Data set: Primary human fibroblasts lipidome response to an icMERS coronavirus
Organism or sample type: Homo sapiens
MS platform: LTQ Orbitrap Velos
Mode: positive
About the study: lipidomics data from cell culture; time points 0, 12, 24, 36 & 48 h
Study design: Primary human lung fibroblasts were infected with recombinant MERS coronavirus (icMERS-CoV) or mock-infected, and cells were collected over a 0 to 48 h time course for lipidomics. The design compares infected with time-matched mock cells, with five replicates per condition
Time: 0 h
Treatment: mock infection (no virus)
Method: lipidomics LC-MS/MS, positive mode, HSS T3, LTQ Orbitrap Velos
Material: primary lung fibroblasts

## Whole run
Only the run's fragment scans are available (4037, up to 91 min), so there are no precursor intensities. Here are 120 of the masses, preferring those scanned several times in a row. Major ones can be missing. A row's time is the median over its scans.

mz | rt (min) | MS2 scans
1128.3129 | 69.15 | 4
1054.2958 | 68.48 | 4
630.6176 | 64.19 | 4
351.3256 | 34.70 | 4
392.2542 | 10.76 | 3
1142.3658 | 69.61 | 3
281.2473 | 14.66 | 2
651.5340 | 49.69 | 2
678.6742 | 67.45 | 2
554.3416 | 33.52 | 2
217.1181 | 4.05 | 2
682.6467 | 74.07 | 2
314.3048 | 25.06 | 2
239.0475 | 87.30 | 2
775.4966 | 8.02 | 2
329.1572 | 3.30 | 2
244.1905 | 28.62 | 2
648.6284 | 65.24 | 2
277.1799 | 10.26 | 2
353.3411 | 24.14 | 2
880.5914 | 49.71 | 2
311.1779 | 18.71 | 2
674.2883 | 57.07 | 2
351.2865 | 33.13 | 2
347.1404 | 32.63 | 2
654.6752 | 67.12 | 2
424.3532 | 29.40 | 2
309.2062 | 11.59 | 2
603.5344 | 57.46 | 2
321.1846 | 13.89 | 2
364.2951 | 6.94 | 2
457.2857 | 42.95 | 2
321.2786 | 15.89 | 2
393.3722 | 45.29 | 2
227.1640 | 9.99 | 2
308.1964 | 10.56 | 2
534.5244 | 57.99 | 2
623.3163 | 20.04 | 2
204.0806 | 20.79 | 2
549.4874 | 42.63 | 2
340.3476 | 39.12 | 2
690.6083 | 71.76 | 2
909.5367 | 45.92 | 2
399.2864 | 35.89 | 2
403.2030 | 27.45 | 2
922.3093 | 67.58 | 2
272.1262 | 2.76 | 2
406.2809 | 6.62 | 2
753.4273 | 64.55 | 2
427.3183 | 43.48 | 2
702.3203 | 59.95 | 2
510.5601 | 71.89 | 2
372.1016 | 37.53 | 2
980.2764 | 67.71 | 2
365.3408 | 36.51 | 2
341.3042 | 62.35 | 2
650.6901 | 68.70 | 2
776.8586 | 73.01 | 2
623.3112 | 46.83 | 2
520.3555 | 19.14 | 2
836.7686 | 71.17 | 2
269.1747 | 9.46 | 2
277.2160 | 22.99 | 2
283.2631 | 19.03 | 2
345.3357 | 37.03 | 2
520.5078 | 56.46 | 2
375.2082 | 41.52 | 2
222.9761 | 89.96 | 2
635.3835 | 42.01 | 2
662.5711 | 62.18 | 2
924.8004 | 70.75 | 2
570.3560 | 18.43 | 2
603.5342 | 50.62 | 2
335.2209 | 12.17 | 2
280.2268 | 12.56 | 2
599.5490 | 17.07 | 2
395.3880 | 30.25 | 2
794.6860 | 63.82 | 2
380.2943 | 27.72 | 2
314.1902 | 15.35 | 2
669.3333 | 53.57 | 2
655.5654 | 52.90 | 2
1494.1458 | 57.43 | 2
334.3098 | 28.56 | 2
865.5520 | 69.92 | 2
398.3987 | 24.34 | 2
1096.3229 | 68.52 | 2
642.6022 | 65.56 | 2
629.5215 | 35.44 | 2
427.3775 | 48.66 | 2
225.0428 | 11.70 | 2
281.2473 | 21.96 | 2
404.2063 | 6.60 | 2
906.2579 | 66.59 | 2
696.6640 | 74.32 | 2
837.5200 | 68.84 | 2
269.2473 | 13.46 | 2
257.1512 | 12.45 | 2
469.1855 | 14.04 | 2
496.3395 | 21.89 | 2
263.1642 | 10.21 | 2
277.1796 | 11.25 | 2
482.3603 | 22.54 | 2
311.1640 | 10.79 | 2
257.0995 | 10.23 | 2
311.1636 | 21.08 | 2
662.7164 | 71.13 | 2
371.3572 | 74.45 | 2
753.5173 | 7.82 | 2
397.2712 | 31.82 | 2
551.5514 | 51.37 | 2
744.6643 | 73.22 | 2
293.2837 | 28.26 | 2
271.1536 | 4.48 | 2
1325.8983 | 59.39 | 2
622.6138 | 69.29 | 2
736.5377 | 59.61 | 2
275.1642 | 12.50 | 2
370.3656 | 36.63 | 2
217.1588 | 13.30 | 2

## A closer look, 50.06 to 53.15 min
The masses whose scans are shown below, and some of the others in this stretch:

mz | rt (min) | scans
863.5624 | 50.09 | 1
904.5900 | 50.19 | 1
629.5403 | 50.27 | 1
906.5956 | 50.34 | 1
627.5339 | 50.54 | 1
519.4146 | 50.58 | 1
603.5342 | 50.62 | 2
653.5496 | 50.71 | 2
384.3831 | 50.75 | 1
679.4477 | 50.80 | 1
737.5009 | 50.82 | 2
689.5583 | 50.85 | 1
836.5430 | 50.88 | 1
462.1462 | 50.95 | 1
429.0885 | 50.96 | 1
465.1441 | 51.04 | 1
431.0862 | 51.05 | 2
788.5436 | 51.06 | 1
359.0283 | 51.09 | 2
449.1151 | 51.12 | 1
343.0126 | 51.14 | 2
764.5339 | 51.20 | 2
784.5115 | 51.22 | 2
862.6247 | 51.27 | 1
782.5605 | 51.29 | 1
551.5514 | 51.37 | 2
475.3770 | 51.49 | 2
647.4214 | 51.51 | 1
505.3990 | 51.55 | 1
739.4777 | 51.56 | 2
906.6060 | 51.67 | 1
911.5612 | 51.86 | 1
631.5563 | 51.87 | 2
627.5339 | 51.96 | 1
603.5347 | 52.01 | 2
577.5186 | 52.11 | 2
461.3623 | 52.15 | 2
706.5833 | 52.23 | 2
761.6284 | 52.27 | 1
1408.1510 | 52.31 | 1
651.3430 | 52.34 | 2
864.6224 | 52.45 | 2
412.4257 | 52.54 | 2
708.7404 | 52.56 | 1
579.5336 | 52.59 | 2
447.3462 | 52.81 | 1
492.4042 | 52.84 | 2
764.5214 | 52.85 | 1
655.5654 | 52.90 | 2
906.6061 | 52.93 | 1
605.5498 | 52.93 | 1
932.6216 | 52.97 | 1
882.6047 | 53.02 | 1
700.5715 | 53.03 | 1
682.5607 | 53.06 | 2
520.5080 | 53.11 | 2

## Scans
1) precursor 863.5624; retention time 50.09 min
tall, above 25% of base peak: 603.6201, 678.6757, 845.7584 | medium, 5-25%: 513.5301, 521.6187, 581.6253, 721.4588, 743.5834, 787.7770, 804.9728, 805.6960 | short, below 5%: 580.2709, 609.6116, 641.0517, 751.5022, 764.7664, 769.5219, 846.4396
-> Ion formula probably C45H84O13P+. Another ion of the same compound would help confirm this. Much of the strong signal is not assigned to this ion.

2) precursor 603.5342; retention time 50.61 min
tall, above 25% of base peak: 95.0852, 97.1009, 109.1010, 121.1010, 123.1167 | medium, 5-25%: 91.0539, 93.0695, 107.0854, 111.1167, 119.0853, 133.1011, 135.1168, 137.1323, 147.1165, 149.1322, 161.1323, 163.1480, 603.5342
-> C39H71O4+; most likely C39H72O5 as [M+H-H2O]+. No structure assigned. Class: Glycerolipids.
Peaks:
  91.0539 = C7H7+
  93.0695 = C7H9+
  95.0852 = C7H11+
  97.1009 = C7H13+
  107.0854 = C8H11+
  109.1010 = C8H13+
  111.1167 = C8H15+
  119.0853 = C9H11+
  121.1010 = C9H13+
  123.1167 = C9H15+
  133.1011 = C10H13+
  135.1168 = C10H15+
  137.1323 = C10H17+
  147.1165 = C11H15+
  149.1322 = C11H17+
  161.1323 = C12H17+
  163.1480 = C12H19+
  603.5342 = C39H71O4+ precursor

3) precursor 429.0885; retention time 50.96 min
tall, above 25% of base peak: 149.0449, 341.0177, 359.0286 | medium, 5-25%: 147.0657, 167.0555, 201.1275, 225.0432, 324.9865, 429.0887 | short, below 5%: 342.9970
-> Reads as siloxane background ion.

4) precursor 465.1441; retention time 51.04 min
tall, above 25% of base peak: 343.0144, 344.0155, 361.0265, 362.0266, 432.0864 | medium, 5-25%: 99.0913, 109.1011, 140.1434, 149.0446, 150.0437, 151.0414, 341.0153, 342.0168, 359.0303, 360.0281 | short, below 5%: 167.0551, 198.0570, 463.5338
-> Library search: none. No confident formula. By mass alone: 149.0446 C5H9O5+, 140.1434 C9H18N+, 109.1011 C8H13+, 99.0913 C5H11N2+.

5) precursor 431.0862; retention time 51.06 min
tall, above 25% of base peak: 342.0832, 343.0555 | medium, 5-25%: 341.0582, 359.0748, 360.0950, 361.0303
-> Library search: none. Candidate ion formulas, none certain: C19H21NaO8P+ 0.56. Top candidate: [M+Na]+ of C19H21O8P. If C19H21NaO8P+: assigned product ions: 343.0555 C12H17NaO8P+, 341.0582 C18H14O5P+.

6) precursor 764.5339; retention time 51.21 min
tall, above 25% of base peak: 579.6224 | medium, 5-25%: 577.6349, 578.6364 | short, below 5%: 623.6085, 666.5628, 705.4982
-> Ion formula probably C40H77NO10P+. What was isolated is the M+2 isotope of that ion.

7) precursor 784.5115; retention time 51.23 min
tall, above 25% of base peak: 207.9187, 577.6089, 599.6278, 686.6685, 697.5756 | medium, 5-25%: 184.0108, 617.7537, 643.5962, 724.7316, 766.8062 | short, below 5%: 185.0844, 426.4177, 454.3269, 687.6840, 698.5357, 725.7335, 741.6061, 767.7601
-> Ion formula probably C40H76NNaO10P+. Another ion of the same compound would help confirm this. Much of the strong signal is not assigned to this ion.

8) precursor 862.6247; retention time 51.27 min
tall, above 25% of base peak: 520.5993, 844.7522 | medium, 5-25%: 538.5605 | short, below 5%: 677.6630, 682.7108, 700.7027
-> The ion is C46H88NO13+. A better scan would help confirm this. Much of the strong signal is not assigned to this ion.

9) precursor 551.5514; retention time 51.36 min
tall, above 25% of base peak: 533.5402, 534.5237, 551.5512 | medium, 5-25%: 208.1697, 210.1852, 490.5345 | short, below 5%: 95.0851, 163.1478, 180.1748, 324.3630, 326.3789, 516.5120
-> The ion is C35H71N2O2+.
Peaks:
  208.1697 = C13H22NO+
  210.1852 = C13H24NO+
  324.3630 = C22H46N+
  326.3789 = C22H48N+
  490.5345 = C34H68N+ (CH3NO2 lost)
  533.5402 = C35H69N2O+ (H2O lost)
  534.5237 = C35H68NO2+ (NH3 lost)
  551.5512 = C35H71N2O2+ precursor

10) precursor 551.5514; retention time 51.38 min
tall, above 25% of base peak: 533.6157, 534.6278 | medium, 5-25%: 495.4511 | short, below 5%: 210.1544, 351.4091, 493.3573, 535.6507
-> The ion is C35H71N2O2+. A better scan would help confirm this. Much of the strong signal is not assigned to this ion.

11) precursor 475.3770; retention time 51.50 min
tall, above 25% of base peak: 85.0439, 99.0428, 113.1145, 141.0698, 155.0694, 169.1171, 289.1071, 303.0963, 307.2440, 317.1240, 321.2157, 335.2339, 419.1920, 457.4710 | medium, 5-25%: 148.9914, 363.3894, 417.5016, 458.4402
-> The ion is C30H51O4+. A better scan would help confirm this. Much of the strong signal is not assigned to this ion.

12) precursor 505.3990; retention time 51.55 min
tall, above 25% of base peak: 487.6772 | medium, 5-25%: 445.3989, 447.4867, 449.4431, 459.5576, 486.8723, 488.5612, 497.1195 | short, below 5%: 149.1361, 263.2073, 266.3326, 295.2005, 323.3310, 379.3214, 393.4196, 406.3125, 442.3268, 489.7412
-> Ion formula probably C30H53N2O4+. A better scan would help confirm this. Much of the strong signal is not assigned to this ion.

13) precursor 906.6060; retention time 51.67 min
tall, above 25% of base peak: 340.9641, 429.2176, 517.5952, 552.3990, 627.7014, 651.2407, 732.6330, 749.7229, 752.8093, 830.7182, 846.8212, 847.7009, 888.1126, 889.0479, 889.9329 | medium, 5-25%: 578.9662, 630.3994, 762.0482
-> Ion formula probably C47H89NO13P+. Much of the strong signal is not assigned to this ion.

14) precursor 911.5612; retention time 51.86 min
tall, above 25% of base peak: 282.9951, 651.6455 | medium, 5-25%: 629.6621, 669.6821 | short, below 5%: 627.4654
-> Probably PI 38:3, C47H85O13P, as [M+Na]+. A better scan would help confirm this.

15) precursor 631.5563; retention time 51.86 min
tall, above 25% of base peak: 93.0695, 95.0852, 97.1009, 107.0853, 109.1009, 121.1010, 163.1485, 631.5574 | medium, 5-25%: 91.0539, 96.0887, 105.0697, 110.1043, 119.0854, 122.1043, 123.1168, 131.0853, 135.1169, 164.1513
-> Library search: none. Candidate ion formulas, none certain: C43H71N2O+ 0.13. By mass alone: 163.1485 C12H19+, 135.1169 C10H15+, 131.0853 C10H11+, 123.1168 C9H15+, 121.1010 C9H13+, 119.0854 C9H11+, 109.1009 C8H13+, 107.0853 C8H11+, 105.0697 C8H9+, 97.1009 C7H13+, 95.0852 C7H11+, 93.0695 C7H9+, 91.0539 C7H7+. Often a marker: 91.0539 (benzyl or tropylium); isomers are possible.

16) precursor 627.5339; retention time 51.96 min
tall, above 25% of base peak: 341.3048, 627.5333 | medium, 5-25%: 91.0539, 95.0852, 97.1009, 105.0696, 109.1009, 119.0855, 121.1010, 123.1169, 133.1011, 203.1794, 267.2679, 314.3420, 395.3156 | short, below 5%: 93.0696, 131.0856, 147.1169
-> Ion formula probably C41H71O4+.
Peaks:
  91.0539 = C7H7+
  93.0696 = C7H9+
  95.0852 = C7H11+
  97.1009 = C7H13+
  105.0696 = C8H9+
  109.1009 = C8H13+
  119.0855 = C9H11+
  121.1010 = C9H13+
  123.1169 = C9H15+
  131.0856 = C10H11+
  133.1011 = C10H13+
  147.1169 = C11H15+
  203.1794 = C15H23+
  267.2679 = C18H35O+
  341.3048 = C21H41O3+
  395.3156 = C24H43O4+
  627.5333 = C41H71O4+ precursor

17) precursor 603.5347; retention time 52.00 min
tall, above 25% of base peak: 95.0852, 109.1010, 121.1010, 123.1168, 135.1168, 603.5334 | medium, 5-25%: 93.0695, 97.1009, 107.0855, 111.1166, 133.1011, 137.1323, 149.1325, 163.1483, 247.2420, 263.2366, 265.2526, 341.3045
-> C39H71O4+; most likely C39H72O5 as [M+H-H2O]+. No structure assigned.
Peaks:
  93.0695 = C7H9+
  95.0852 = C7H11+
  97.1009 = C7H13+
  107.0855 = C8H11+
  109.1010 = C8H13+
  111.1166 = C8H15+
  121.1010 = C9H13+
  123.1168 = C9H15+
  133.1011 = C10H13+
  135.1168 = C10H15+
  137.1323 = C10H17+
  149.1325 = C11H17+
  163.1483 = C12H19+
  247.2420 = C18H31+
  263.2366 = C18H31O+
  265.2526 = C18H33O+
  341.3045 = C21H41O3+
  603.5334 = C39H71O4+ precursor

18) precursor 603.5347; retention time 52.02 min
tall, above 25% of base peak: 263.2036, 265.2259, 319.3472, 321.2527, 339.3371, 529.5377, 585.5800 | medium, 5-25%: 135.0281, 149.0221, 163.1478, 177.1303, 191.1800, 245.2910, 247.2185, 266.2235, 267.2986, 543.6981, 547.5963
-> Ion formula probably C39H71O4+. A better scan would help confirm this.

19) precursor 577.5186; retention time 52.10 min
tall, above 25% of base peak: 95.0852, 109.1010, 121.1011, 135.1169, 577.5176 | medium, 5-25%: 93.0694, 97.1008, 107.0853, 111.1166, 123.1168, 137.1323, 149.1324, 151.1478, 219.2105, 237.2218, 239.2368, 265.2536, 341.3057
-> The ion is C37H69O4+. Class: Glycerolipids.
Peaks:
  93.0694 = C7H9+
  95.0852 = C7H11+
  97.1008 = C7H13+
  107.0853 = C8H11+
  109.1010 = C8H13+
  111.1166 = C8H15+
  121.1011 = C9H13+
  123.1168 = C9H15+
  135.1169 = C10H15+
  137.1323 = C10H17+
  149.1324 = C11H17+
  151.1478 = C11H19+
  219.2105 = C16H27+
  237.2218 = C16H29O+
  239.2368 = C16H31O+
  341.3057 = C21H41O3+
  577.5176 = C37H69O4+ precursor

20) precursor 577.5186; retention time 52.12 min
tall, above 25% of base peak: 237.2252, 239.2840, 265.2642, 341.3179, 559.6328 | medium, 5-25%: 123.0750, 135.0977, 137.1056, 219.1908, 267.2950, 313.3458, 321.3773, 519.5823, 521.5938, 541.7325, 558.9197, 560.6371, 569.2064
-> Ion formula probably C37H69O4+. Much of the strong signal is not assigned to this ion.

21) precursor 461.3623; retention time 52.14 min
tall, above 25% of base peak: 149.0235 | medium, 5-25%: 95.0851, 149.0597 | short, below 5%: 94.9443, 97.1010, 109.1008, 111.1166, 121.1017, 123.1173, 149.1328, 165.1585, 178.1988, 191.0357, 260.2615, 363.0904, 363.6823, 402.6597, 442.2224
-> The ion is C29H49O4+.
Peaks:
  95.0851 = C7H11+
  97.1010 = C7H13+
  109.1008 = C8H13+
  123.1173 = C9H15+
  149.0235 = C8H5O3+
  149.0597 = C9H9O2+

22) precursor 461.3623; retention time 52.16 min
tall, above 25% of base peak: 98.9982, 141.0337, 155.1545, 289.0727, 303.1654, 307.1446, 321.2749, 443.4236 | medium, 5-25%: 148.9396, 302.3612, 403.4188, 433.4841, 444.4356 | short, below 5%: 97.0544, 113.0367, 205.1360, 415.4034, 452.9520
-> The ion is C29H49O4+. A better scan would help confirm this. Much of the strong signal is not assigned to this ion.

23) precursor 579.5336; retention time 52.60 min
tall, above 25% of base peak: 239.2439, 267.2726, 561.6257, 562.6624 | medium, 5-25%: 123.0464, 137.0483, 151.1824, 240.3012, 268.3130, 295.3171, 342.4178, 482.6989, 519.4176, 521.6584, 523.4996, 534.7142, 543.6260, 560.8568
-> The ion is C37H71O4+. A better scan would help confirm this.

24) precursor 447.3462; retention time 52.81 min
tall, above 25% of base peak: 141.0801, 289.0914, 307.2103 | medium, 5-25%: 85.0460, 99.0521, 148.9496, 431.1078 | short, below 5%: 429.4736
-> Ion formula probably C28H47O4+. A better scan would help confirm this. Much of the strong signal is not assigned to this ion.

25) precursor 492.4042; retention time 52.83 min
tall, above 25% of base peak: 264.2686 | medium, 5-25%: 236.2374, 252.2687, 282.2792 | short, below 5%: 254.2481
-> Ion formula probably C30H54NO4+.
Peaks:
  236.2374 = C16H30N+
  252.2687 = C17H34N+
  264.2686 = C18H34N+
  282.2792 = C18H36NO+

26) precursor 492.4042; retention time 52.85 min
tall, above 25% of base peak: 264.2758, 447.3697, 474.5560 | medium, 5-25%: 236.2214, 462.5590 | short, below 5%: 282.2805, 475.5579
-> Ion formula probably C30H54NO4+. A better scan would help confirm this. Much of the strong signal is not assigned to this ion.

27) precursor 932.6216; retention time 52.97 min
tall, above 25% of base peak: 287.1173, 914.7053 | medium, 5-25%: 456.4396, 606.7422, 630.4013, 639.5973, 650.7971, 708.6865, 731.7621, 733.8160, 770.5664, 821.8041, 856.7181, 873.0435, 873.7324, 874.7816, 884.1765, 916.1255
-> Ion formula probably C49H91NO13P+. Much of the strong signal is not assigned to this ion.

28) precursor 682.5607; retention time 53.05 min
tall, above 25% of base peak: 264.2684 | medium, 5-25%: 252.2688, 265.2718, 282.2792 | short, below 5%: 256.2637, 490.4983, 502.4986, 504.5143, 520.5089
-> C40H76NO7+; most likely C40H77NO8 as [M+H-H2O]+. No structure assigned.
Peaks:
  252.2688 = C17H34N+
  264.2684 = C18H34N+
  282.2792 = C18H36NO+
  504.5143 = C34H66NO+ (C6H10O6 lost)

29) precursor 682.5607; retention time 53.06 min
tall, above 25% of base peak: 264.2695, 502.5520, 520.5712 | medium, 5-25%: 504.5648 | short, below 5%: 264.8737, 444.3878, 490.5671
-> The ion is C40H76NO7+. A better scan would help confirm this.

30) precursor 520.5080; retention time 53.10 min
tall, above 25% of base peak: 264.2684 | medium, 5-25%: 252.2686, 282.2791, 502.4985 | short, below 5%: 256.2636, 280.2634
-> Lipid: Cer 18:1;O2/16:0 (C34H67NO3, [M+H-H2O]+).
Peaks:
  252.2686 = C17H34N+
  264.2684 = C18H34N+
  282.2791 = C18H36NO+
  502.4985 = C34H64NO+ (H2O lost)

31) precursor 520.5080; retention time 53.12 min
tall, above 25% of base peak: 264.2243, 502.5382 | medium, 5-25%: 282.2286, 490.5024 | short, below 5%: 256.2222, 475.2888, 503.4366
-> The ion is C34H66NO2+. A better scan would help confirm this. Much of the strong signal is not assigned to this ion.

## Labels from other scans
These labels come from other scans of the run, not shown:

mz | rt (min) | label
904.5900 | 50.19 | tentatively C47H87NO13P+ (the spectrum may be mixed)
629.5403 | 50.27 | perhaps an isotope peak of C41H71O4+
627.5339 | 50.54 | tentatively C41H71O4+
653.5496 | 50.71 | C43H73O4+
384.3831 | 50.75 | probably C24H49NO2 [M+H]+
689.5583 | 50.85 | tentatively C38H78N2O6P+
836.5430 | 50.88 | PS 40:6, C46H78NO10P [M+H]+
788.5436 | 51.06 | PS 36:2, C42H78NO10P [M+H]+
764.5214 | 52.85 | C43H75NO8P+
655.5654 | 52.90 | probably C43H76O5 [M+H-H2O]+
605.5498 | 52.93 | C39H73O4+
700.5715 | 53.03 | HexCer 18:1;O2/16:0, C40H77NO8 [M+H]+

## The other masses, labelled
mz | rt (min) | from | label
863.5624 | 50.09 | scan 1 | tentatively C45H84O13P+ (the spectrum may be mixed)
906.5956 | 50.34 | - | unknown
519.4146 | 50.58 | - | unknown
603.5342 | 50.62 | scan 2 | probably C39H72O5 [M+H-H2O]+
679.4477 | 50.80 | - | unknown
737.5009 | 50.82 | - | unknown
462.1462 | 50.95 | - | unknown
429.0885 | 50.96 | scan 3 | probably a siloxane background ion
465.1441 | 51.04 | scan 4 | unknown
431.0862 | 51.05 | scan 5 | unknown
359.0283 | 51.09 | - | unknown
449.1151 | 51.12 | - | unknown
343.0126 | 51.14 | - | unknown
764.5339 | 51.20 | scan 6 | perhaps an isotope peak of C40H77NO10P+
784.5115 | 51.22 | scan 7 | tentatively C40H76NNaO10P+ (the spectrum may be mixed)
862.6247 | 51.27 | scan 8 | probably C46H88NO13+ (the spectrum may be mixed)
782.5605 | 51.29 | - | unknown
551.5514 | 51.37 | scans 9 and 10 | C35H71N2O2+
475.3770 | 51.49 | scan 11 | probably C30H51O4+ (the spectrum may be mixed)
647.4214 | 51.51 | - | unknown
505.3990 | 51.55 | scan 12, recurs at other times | tentatively C30H53N2O4+ (the spectrum may be mixed) (perhaps background, or a peak's tail)
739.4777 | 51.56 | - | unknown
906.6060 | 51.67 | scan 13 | tentatively C47H89NO13P+ (the spectrum may be mixed)
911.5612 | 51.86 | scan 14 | likely PI 38:3, C47H85O13P [M+Na]+
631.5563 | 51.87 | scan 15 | unknown
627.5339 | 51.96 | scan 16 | tentatively C41H71O4+
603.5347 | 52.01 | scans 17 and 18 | probably C39H72O5 [M+H-H2O]+
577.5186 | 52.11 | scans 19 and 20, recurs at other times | C37H69O4+ (perhaps background, or a peak's tail)
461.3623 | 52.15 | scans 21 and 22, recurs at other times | C29H49O4+ (perhaps background, or a peak's tail)
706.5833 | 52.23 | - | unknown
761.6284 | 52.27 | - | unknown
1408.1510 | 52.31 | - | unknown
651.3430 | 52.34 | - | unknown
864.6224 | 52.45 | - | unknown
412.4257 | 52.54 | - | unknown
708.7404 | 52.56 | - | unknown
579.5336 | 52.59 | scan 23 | probably C37H71O4+
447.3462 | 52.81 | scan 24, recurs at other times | tentatively C28H47O4+ (the spectrum may be mixed) (perhaps background, or a peak's tail)
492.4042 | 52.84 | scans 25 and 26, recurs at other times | tentatively C30H54NO4+ (perhaps background, or a peak's tail)
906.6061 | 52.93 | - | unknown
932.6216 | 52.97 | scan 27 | tentatively C49H91NO13P+ (the spectrum may be mixed)
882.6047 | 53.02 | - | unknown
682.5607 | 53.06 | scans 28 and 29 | probably C40H77NO8 [M+H-H2O]+
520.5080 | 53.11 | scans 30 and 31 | Cer 18:1;O2/16:0, C34H67NO3 [M+H-H2O]+